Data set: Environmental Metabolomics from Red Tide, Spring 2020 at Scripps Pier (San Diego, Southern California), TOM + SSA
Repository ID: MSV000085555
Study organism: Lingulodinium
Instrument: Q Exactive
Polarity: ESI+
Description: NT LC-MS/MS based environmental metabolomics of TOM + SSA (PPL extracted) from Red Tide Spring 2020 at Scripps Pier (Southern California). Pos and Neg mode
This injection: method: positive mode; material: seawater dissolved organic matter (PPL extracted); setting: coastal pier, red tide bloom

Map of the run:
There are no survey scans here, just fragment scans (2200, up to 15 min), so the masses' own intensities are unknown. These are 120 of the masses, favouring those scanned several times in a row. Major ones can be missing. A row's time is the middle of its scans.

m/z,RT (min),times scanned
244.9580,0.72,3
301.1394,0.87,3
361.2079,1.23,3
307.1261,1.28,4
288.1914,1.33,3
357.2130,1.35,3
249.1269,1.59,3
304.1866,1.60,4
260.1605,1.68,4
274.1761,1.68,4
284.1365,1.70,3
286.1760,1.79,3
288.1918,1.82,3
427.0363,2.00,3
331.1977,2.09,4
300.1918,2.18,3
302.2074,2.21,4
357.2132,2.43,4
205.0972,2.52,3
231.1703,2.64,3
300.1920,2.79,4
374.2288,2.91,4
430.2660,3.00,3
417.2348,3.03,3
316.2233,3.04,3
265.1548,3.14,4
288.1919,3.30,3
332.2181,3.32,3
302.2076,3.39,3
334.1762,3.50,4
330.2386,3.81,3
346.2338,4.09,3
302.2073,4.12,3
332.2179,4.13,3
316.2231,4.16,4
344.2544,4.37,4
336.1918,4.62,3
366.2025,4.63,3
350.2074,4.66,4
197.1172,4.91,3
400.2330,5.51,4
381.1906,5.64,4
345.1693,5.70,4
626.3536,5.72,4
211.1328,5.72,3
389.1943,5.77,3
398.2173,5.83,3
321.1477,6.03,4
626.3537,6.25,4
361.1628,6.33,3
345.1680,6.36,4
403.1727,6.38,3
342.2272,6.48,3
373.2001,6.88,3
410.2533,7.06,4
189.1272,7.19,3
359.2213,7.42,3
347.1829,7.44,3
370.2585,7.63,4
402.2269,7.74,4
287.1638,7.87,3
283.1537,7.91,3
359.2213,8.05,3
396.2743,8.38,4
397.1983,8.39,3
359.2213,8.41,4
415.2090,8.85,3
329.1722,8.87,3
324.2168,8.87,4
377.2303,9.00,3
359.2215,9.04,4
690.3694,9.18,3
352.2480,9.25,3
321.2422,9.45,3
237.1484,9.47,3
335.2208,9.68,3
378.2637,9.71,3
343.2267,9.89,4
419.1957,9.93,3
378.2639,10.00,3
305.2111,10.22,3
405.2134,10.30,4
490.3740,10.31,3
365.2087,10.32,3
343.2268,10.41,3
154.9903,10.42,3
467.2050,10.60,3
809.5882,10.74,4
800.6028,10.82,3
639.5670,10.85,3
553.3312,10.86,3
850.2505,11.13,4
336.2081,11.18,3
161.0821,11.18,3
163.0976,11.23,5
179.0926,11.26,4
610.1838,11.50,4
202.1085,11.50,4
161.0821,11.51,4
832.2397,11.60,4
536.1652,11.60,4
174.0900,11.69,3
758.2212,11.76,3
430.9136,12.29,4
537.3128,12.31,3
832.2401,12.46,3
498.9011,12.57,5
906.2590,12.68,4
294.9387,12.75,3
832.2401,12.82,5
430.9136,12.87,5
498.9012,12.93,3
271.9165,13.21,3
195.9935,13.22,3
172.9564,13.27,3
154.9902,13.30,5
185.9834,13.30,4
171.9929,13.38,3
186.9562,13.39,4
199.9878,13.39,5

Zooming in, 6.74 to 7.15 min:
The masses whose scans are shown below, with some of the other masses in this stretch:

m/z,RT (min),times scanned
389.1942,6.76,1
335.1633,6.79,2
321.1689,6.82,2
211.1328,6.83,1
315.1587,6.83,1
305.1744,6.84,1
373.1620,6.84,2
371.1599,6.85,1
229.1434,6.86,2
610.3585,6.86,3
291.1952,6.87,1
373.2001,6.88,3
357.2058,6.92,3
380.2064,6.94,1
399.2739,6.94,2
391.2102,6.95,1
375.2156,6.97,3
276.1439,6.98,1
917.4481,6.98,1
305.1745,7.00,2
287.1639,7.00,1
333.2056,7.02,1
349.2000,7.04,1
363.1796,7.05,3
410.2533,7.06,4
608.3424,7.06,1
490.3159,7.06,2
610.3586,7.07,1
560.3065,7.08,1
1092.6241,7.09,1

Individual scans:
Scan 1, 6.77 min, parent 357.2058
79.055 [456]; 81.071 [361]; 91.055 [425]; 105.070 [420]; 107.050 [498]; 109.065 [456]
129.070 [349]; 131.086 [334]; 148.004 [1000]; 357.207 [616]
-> Composition C22H29O4+; not identified further. (p = 1.00).
Fragment ions:
- 79.055 C6H7+
- 81.071 C6H9+
- 91.055 C7H7+
- 105.070 C8H9+
- 107.050 C7H7O+
- 109.065 C7H9O+
- 129.070 C10H9+
- 131.086 C10H11+
- 357.207 C22H29O4+ (precursor)

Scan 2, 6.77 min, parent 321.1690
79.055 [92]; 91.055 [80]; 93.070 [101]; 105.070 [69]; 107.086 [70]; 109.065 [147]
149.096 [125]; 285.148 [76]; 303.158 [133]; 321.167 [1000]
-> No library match. No confident formula. Mass differences fit H2O to 303.158, 2 H2O to 285.148. Small ions: 149.096 C10H13O+, 109.065 C7H9O+, 107.086 C8H11+, 105.070 C8H9+, 93.070 C7H9+, 91.055 C7H7+. Commonly read as 91.055 (benzyl or tropylium), though other structures fit.

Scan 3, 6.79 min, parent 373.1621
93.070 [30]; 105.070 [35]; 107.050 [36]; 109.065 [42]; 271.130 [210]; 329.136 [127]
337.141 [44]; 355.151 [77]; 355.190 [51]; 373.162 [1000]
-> Ion C19H26NaO6+, likely [M+Na]+ of C19H26O6; structure open. (p = 0.95).
Fragment ions:
- 93.070 C7H9+
- 105.070 C8H9+
- 107.050 C7H7O+
- 109.065 C7H9O+
- 271.130 C15H20NaO3+
- 329.136 C17H22NaO5+
- 355.151 C19H24NaO5+
- 373.162 C19H26NaO6+ (precursor)

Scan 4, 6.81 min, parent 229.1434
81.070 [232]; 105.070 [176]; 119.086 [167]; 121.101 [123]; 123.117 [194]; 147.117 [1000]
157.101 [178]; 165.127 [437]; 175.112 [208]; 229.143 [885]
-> Level 3: C12H20O4 | [M+H]+ | FA 12:2;O2 or isomer.
Fragment ions:
- 81.070 C6H9+
- 105.070 C8H9+
- 119.086 C9H11+
- 121.101 C9H13+
- 123.117 C9H15+
- 147.117 C11H15+
- 157.101 C12H13+
- 165.127 C11H17O+
- 175.112 C12H15O+
- 229.143 C12H21O4+ (precursor)

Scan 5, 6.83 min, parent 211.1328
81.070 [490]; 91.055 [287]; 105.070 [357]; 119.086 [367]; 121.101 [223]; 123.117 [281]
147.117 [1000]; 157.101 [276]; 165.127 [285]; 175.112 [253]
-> Elutes with scan 4, and together they fit one molecule, C12H20O4, as [M+H]+ there and [M+H-H2O]+ here. A weak lead: FA 12:2;O2, C12H20O4, [M+H-H2O]+. (p = 0.58).
Fragment ions:
- 81.070 C6H9+
- 91.055 C7H7+
- 105.070 C8H9+
- 119.086 C9H11+
- 121.101 C9H13+
- 123.117 C9H15+
- 147.117 C11H15+
- 157.101 C12H13+
- 165.127 C11H17O+
- 175.112 C12H15O+

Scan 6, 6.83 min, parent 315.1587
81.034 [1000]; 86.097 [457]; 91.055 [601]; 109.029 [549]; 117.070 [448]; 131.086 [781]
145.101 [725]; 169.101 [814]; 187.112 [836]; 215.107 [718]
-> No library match. No confident formula. Mass differences fit C6H10O4 to 169.101. Small ions: 169.101 C13H13+, 145.101 C11H13+, 131.086 C10H11+, 117.070 C9H9+, 109.029 C6H5O2+, 91.055 C7H7+, 86.097 C5H12N+. Commonly read as 91.055 (benzyl or tropylium), 86.097 (leucine or isoleucine immonium), though other structures fit.

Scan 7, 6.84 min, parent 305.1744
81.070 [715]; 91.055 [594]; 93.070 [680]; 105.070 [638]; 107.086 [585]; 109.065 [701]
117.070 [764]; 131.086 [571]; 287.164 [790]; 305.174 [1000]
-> Composition C18H25O4+; not identified further. (p = 1.00).
Fragment ions:
- 81.070 C6H9+
- 91.055 C7H7+
- 93.070 C7H9+
- 105.070 C8H9+
- 107.086 C8H11+
- 109.065 C7H9O+
- 117.070 C9H9+
- 131.086 C10H11+
- 287.164 C18H23O3+
- 305.174 C18H25O4+ (precursor)

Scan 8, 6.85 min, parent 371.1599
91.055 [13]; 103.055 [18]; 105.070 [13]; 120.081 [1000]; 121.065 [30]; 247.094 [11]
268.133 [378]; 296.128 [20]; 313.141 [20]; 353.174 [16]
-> Ion C20H23N2O5+, likely [M+H]+ of C20H22N2O5; structure open. (p = 0.92).
Fragment ions:
- 120.081 C8H10N+
- 268.133 C17H18NO2+

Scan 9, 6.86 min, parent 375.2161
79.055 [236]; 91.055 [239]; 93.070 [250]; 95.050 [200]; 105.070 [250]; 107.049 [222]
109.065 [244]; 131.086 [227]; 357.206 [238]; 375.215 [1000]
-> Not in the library, but it fragments like Bufarenogin (CC12CCC(O)CC1CCC1C2C(=O)C(O)C2(C)C(c3ccc(=O)oc3)CCC12O) offset by -42.0106 = -C2H2O. That gives C22H30O5 ([M+H]+). The link is tentative.
Fragment ions:
- 79.055 C6H7+
- 91.055 C7H7+
- 93.070 C7H9+
- 95.050 C6H7O+
- 105.070 C8H9+
- 107.049 C7H7O+
- 109.065 C7H9O+
- 131.086 C10H11+
- 357.206 C22H29O4+
- 375.215 C22H31O5+ (precursor)

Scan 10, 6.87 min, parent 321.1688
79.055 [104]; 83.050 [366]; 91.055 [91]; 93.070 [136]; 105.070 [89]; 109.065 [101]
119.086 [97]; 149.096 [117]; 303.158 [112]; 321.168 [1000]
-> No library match. No confident formula. Mass differences fit H2O to 303.158. Small ions: 149.096 C10H13O+, 119.086 C9H11+, 109.065 C7H9O+, 105.070 C8H9+, 93.070 C7H9+, 91.055 C7H7+. Commonly read as 91.055 (benzyl or tropylium), though other structures fit.

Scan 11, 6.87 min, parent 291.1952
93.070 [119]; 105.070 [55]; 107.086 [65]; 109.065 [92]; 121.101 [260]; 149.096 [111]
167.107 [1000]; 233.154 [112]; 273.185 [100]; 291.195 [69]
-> Composition C18H27O3+; not identified further. (p = 1.00).
Fragment ions:
- 93.070 C7H9+
- 105.070 C8H9+
- 107.086 C8H11+
- 109.065 C7H9O+
- 121.101 C9H13+
- 149.096 C10H13O+
- 167.107 C10H15O2+
- 233.154 C15H21O2+
- 273.185 C18H25O2+
- 291.195 C18H27O3+ (precursor)

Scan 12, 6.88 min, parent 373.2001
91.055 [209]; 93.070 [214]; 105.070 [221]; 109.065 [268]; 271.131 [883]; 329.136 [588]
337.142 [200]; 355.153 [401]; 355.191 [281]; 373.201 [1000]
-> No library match. No confident formula. Mass differences fit H2O to 355.191. Small ions: 109.065 C7H9O+, 105.070 C8H9+, 93.070 C7H9+.

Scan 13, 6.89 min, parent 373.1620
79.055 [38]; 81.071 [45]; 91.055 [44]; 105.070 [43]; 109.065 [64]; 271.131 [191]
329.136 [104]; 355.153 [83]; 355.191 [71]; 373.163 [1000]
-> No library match. Formula candidates: C14H30O9P+ 0.60; C19H26NaO6+ 0.20. Top candidate: [M+H]+ of C14H29O9P. Assuming C14H30O9P+: assigned product ions: 355.153 C14H28O8P+, 329.136 C12H26O8P+, 271.131 C10H24O6P+, 109.065 C7H9O+, 105.070 C8H9+, 91.055 C7H7+, 81.071 C6H9+, 79.055 C6H7+. Mass differences fit H2O to 355.153.

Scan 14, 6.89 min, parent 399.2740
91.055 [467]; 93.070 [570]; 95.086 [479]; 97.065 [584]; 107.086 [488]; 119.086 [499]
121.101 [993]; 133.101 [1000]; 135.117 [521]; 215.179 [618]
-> Ion C22H39O6+, likely [M+H]+ of C22H38O6; structure open. (p = 0.77).
Fragment ions:
- 91.055 C7H7+
- 93.070 C7H9+
- 95.086 C7H11+
- 97.065 C6H9O+
- 107.086 C8H11+
- 119.086 C9H11+
- 121.101 C9H13+
- 133.101 C10H13+
- 135.117 C10H15+
- 215.179 C16H23+

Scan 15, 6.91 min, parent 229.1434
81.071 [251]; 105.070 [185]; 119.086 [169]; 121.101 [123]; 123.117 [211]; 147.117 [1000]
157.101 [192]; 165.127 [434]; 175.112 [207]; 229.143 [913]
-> C12H20O4, [M+H]+: FA 12:2;O2 or an isomer (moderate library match).
Fragment ions:
- 81.071 C6H9+
- 105.070 C8H9+
- 119.086 C9H11+
- 121.101 C9H13+
- 123.117 C9H15+
- 147.117 C11H15+
- 157.101 C12H13+
- 165.127 C11H17O+
- 175.112 C12H15O+
- 229.143 C12H21O4+ (precursor)

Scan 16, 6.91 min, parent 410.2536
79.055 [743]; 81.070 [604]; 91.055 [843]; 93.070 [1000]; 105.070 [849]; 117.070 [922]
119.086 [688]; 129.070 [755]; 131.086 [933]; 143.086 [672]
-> Ion C22H36NO6+, likely [M+NH4]+ of C22H32O6; structure open. (p = 0.98).
Fragment ions:
- 79.055 C6H7+
- 81.070 C6H9+
- 91.055 C7H7+
- 93.070 C7H9+
- 105.070 C8H9+
- 117.070 C9H9+
- 119.086 C9H11+
- 129.070 C10H9+
- 131.086 C10H11+
- 143.086 C11H11+
Ranked candidates for C22H32O6 [M+NH4]+:
- 10-hydroperoxy-h4-neuroprostane, CCC=CCC1C2CC(OO2)C1C=CC(CC=CCC=CCCC(=O)O)OO: 0.09
- 11-Hydroperoxy-H4-neuroprostane, CCC=CCC=CCC=CCC(C=CC1C2CC(OO2)C1CCC(=O)O)OO: 0.09
- CCC=CCC=CCC(C=CC1C2CC(OO2)C1CC=CCCC(=O)O)OO: 0.04
- CCC=CCC=CCC=CC=CC1CC(C(CC=CCCC(=O)O)OO)OO1: 0.03
- not listed: 0.75

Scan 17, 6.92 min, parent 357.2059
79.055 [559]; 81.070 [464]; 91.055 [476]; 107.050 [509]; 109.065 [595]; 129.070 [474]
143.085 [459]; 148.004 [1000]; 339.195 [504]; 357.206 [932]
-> Composition C22H29O4+; not identified further. (p = 1.00).
Fragment ions:
- 79.055 C6H7+
- 81.070 C6H9+
- 91.055 C7H7+
- 107.050 C7H7O+
- 109.065 C7H9O+
- 129.070 C10H9+
- 143.085 C11H11+
- 339.195 C22H27O3+
- 357.206 C22H29O4+ (precursor)

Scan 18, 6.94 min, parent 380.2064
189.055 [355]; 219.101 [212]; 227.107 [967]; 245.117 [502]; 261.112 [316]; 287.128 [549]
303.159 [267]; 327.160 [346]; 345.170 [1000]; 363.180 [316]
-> Ion C20H30NO6+, likely [M+NH4]+ of C20H26O6; structure open. (p = 0.90).
Fragment ions:
- 189.055 C11H9O3+
- 219.101 C13H15O3+
- 245.117 C15H17O3+
- 261.112 C15H17O4+
- 287.128 C17H19O4+
- 303.159 C18H23O4+
- 327.160 C20H23O4+
- 345.170 C20H25O5+
- 363.180 C20H27O6+

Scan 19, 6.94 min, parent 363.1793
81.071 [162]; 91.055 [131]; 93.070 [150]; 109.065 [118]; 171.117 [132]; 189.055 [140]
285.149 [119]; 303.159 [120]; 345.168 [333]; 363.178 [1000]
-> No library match. No confident formula. Mass differences fit H2O to 345.168, C2H4O2 to 303.159. Small ions: 171.117 C13H15+, 109.065 C7H9O+, 93.070 C7H9+, 91.055 C7H7+. Commonly read as 91.055 (benzyl or tropylium), though other structures fit.

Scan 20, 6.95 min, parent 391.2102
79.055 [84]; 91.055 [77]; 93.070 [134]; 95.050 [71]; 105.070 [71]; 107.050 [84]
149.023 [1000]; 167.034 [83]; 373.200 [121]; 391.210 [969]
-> Composition C22H31O6+; not identified further. This ion alone may not settle the call. (p = 0.97).
Fragment ions:
- 79.055 C6H7+
- 91.055 C7H7+
- 93.070 C7H9+
- 95.050 C6H7O+
- 105.070 C8H9+
- 107.050 C7H7O+
- 149.023 C8H5O3+
- 167.034 C8H7O4+
- 373.200 C22H29O5+
- 391.210 C22H31O6+ (precursor)

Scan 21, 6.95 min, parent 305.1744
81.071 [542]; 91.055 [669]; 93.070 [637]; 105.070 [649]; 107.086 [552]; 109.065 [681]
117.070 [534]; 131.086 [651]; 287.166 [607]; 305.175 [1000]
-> Composition C18H25O4+; not identified further. (p = 1.00).
Fragment ions:
- 81.071 C6H9+
- 91.055 C7H7+
- 93.070 C7H9+
- 105.070 C8H9+
- 107.086 C8H11+
- 109.065 C7H9O+
- 117.070 C9H9+
- 131.086 C10H11+
- 305.175 C18H25O4+ (precursor)

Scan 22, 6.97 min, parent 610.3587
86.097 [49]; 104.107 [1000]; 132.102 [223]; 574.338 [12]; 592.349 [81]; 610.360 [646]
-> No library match. Formula candidates: C32H52NO10+ 0.83. Assuming C32H52NO10+: assigned product ions: 592.349 C32H50NO9+, 132.102 C6H14NO2+, 104.107 C5H14NO+, 86.097 C5H12N+.

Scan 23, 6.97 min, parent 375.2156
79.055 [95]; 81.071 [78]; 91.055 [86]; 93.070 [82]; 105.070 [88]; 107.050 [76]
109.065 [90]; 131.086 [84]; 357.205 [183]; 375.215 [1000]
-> Composition C22H31O5+; not identified further. A better scan would help confirm this. (p = 0.97).
Fragment ions:
- 79.055 C6H7+
- 81.071 C6H9+
- 91.055 C7H7+
- 93.070 C7H9+
- 105.070 C8H9+
- 107.050 C7H7O+
- 109.065 C7H9O+
- 131.086 C10H11+
- 375.215 C22H31O5+ (precursor)

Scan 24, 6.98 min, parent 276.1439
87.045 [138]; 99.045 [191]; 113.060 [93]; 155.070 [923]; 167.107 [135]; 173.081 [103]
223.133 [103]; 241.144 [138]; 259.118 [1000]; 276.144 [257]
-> Composition C12H22NO6+; not identified further. (p = 0.98).
Fragment ions:
- 87.045 C4H7O2+
- 99.045 C5H7O2+
- 113.060 C6H9O2+
- 155.070 C8H11O3+
- 167.107 C10H15O2+
- 173.081 C8H13O4+
- 259.118 C12H19O6+
- 276.144 C12H22NO6+ (precursor)

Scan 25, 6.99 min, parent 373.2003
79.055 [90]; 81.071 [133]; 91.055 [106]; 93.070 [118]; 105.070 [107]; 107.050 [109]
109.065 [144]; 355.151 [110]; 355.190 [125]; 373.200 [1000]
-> Composition C22H29O5+; not identified further. (p = 1.00).
Fragment ions:
- 79.055 C6H7+
- 81.071 C6H9+
- 91.055 C7H7+
- 93.070 C7H9+
- 105.070 C8H9+
- 107.050 C7H7O+
- 109.065 C7H9O+
- 355.190 C22H27O4+
- 373.200 C22H29O5+ (precursor)

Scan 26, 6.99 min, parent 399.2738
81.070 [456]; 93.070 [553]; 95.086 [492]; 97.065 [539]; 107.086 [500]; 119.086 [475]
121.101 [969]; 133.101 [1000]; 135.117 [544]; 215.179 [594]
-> Ion C22H39O6+, likely [M+H]+ of C22H38O6; structure open. (p = 0.77).
Fragment ions:
- 81.070 C6H9+
- 93.070 C7H9+
- 95.086 C7H11+
- 97.065 C6H9O+
- 107.086 C8H11+
- 119.086 C9H11+
- 121.101 C9H13+
- 133.101 C10H13+
- 135.117 C10H15+
- 215.179 C16H23+

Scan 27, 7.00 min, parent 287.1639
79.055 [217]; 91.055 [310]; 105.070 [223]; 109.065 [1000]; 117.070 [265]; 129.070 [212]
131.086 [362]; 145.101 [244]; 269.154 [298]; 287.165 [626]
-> Composition C18H23O3+; not identified further. (p = 1.00).
Fragment ions:
- 79.055 C6H7+
- 91.055 C7H7+
- 105.070 C8H9+
- 109.065 C7H9O+
- 117.070 C9H9+
- 129.070 C10H9+
- 131.086 C10H11+
- 145.101 C11H13+
- 269.154 C18H21O2+
- 287.165 C18H23O3+ (precursor)

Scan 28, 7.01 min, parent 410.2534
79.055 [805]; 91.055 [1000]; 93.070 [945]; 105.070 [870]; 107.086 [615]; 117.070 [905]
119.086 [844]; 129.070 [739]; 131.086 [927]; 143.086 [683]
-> Ion C22H36NO6+, likely [M+NH4]+ of C22H32O6; structure open. (p = 0.98).
Fragment ions:
- 79.055 C6H7+
- 91.055 C7H7+
- 93.070 C7H9+
- 105.070 C8H9+
- 107.086 C8H11+
- 117.070 C9H9+
- 119.086 C9H11+
- 129.070 C10H9+
- 131.086 C10H11+
- 143.086 C11H11+
Ranked candidates for C22H32O6 [M+NH4]+:
- 10-hydroperoxy-h4-neuroprostane, CCC=CCC1C2CC(OO2)C1C=CC(CC=CCC=CCCC(=O)O)OO: 0.09
- 11-Hydroperoxy-H4-neuroprostane, CCC=CCC=CCC=CCC(C=CC1C2CC(OO2)C1CCC(=O)O)OO: 0.09
- CCC=CCC=CCC(C=CC1C2CC(OO2)C1CC=CCCC(=O)O)OO: 0.04
- CCC=CCC=CCC=CC=CC1CC(C(CC=CCCC(=O)O)OO)OO1: 0.03
- not listed: 0.75

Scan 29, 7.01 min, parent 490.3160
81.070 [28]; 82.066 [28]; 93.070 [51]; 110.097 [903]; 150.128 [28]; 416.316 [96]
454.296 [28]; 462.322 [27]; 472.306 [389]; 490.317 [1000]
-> Composition C28H44NO6+; not identified further. (p = 1.00).
Fragment ions:
- 93.070 C7H9+
- 110.097 C7H12N+
- 416.316 C26H42NO3+
- 472.306 C28H42NO5+
- 490.317 C28H44NO6+ (precursor)

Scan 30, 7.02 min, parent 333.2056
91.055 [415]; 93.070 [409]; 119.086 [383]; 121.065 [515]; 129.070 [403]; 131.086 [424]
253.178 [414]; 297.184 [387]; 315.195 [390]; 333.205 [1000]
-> Composition C20H29O4+; not identified further. (p = 1.00).
Fragment ions:
- 91.055 C7H7+
- 93.070 C7H9+
- 119.086 C9H11+
- 121.065 C8H9O+
- 129.070 C10H9+
- 131.086 C10H11+
- 297.184 C20H25O2+
- 315.195 C20H27O3+
- 333.205 C20H29O4+ (precursor)

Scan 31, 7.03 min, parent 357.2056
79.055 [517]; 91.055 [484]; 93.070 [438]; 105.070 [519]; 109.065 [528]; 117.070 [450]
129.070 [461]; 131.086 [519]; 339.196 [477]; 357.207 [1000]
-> Composition C22H29O4+; not identified further. (p = 0.94).
Fragment ions:
- 79.055 C6H7+
- 91.055 C7H7+
- 93.070 C7H9+
- 105.070 C8H9+
- 109.065 C7H9O+
- 117.070 C9H9+
- 129.070 C10H9+
- 131.086 C10H11+
- 339.196 C22H27O3+
- 357.207 C22H29O4+ (precursor)

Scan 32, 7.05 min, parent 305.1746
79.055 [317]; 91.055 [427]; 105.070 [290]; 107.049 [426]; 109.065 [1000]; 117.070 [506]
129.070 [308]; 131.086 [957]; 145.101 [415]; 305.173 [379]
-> Composition C18H25O4+; not identified further. (p = 1.00).
Fragment ions:
- 79.055 C6H7+
- 91.055 C7H7+
- 105.070 C8H9+
- 107.049 C7H7O+
- 109.065 C7H9O+
- 117.070 C9H9+
- 129.070 C10H9+
- 131.086 C10H11+
- 145.101 C11H13+
- 305.173 C18H25O4+ (precursor)

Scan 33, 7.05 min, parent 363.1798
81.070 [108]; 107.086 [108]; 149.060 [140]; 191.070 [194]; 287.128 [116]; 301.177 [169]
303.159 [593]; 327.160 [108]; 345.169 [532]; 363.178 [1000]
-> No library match. No confident formula. Mass differences fit H2O to 345.169, 2 H2O to 327.160, C2H4O2 to 303.159. Small ions: 107.086 C8H11+.

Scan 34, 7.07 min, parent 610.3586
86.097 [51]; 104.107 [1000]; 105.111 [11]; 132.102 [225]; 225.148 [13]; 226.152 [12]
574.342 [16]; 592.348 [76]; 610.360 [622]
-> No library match. Formula candidates: C32H52NO10+ 0.83. Assuming C32H52NO10+: assigned ions: 592.348 C32H50NO9+, 132.102 C6H14NO2+, 104.107 C5H14NO+, 86.097 C5H12N+.

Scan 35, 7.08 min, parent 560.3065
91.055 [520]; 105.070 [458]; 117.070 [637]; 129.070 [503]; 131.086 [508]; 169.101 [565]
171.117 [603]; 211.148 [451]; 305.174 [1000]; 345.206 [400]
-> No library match. Formula candidates: C27H46NO11+ 0.83. Assuming C27H46NO11+: assigned ions: 305.174 C18H25O4+, 211.148 C16H19+, 171.117 C13H15+, 169.101 C13H13+, 131.086 C10H11+, 129.070 C10H9+, 117.070 C9H9+, 105.070 C8H9+, 91.055 C7H7+.

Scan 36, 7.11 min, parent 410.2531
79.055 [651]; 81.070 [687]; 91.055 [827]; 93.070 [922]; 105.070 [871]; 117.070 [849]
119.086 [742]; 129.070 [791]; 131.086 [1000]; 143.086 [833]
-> Ion C22H36NO6+, likely [M+NH4]+ of C22H32O6; structure open. (p = 0.98).
Fragment ions:
- 79.055 C6H7+
- 81.070 C6H9+
- 91.055 C7H7+
- 93.070 C7H9+
- 105.070 C8H9+
- 117.070 C9H9+
- 119.086 C9H11+
- 129.070 C10H9+
- 131.086 C10H11+
- 143.086 C11H11+
Ranked candidates for C22H32O6 [M+NH4]+:
- 10-hydroperoxy-h4-neuroprostane, CCC=CCC1C2CC(OO2)C1C=CC(CC=CCC=CCCC(=O)O)OO: 0.09
- 11-Hydroperoxy-H4-neuroprostane, CCC=CCC=CCC=CCC(C=CC1C2CC(OO2)C1CCC(=O)O)OO: 0.09
- CCC=CCC=CCC(C=CC1C2CC(OO2)C1CC=CCCC(=O)O)OO: 0.04
- CCC=CCC=CCC=CC=CC1CC(C(CC=CCCC(=O)O)OO)OO1: 0.03
- not listed: 0.75

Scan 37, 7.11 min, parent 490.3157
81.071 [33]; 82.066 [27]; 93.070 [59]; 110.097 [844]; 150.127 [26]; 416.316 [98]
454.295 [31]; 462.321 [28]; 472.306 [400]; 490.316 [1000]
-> Composition C28H44NO6+; not identified further. (p = 1.00).
Fragment ions:
- 93.070 C7H9+
- 110.097 C7H12N+
- 416.316 C26H42NO3+
- 472.306 C28H42NO5+
- 490.316 C28H44NO6+ (precursor)

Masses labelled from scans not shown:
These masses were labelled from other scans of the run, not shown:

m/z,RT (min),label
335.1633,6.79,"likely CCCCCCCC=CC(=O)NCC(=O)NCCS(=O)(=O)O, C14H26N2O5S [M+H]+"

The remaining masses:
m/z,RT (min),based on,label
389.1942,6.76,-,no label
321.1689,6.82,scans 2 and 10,no label
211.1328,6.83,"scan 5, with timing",probably [M+H-H2O]+ of the molecule that gives 229.1434 (tentatively FA 12:2;O2 or an isomer)
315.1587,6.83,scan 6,no label
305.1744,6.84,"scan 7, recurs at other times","C18H25O4+ (perhaps background, or a peak's tail)"
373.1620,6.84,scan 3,probably C19H26O6 [M+Na]+
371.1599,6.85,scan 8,probably C20H22N2O5 [M+H]+
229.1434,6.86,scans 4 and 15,"tentatively FA 12:2;O2 or an isomer, C12H20O4 [M+H]+"
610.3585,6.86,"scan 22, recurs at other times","no label (perhaps background, or a peak's tail)"
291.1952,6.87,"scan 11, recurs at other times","C18H27O3+ (perhaps background, or a peak's tail)"
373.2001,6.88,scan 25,C22H29O5+
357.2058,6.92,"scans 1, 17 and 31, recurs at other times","C22H29O4+ (perhaps background, or a peak's tail)"
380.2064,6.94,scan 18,probably C20H26O6 [M+NH4]+
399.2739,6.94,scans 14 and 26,probably C22H38O6 [M+H]+
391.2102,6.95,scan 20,probably C22H31O6+
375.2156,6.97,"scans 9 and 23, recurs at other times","probably C22H30O5 [M+H]+ (perhaps background, or a peak's tail)"
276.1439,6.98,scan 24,C12H22NO6+
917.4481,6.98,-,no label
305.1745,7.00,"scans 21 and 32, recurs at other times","C18H25O4+ (perhaps background, or a peak's tail)"
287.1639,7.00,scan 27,C18H23O3+
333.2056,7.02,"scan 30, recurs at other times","C20H29O4+ (perhaps background, or a peak's tail)"
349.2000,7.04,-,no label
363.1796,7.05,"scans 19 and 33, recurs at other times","no label (perhaps background, or a peak's tail)"
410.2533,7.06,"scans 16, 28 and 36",probably C22H32O6 [M+NH4]+
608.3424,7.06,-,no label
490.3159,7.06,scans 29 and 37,C28H44NO6+
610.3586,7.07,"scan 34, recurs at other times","no label (perhaps background, or a peak's tail)"
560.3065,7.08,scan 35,no label
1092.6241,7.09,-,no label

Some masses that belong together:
- At 6.86 min, 2 masses probably come from one molecule, tentatively FA 12:2;O2 or an isomer (C12H20O4): 229.1434 [M+H]+ and 211.1328 [M+H-H2O]+.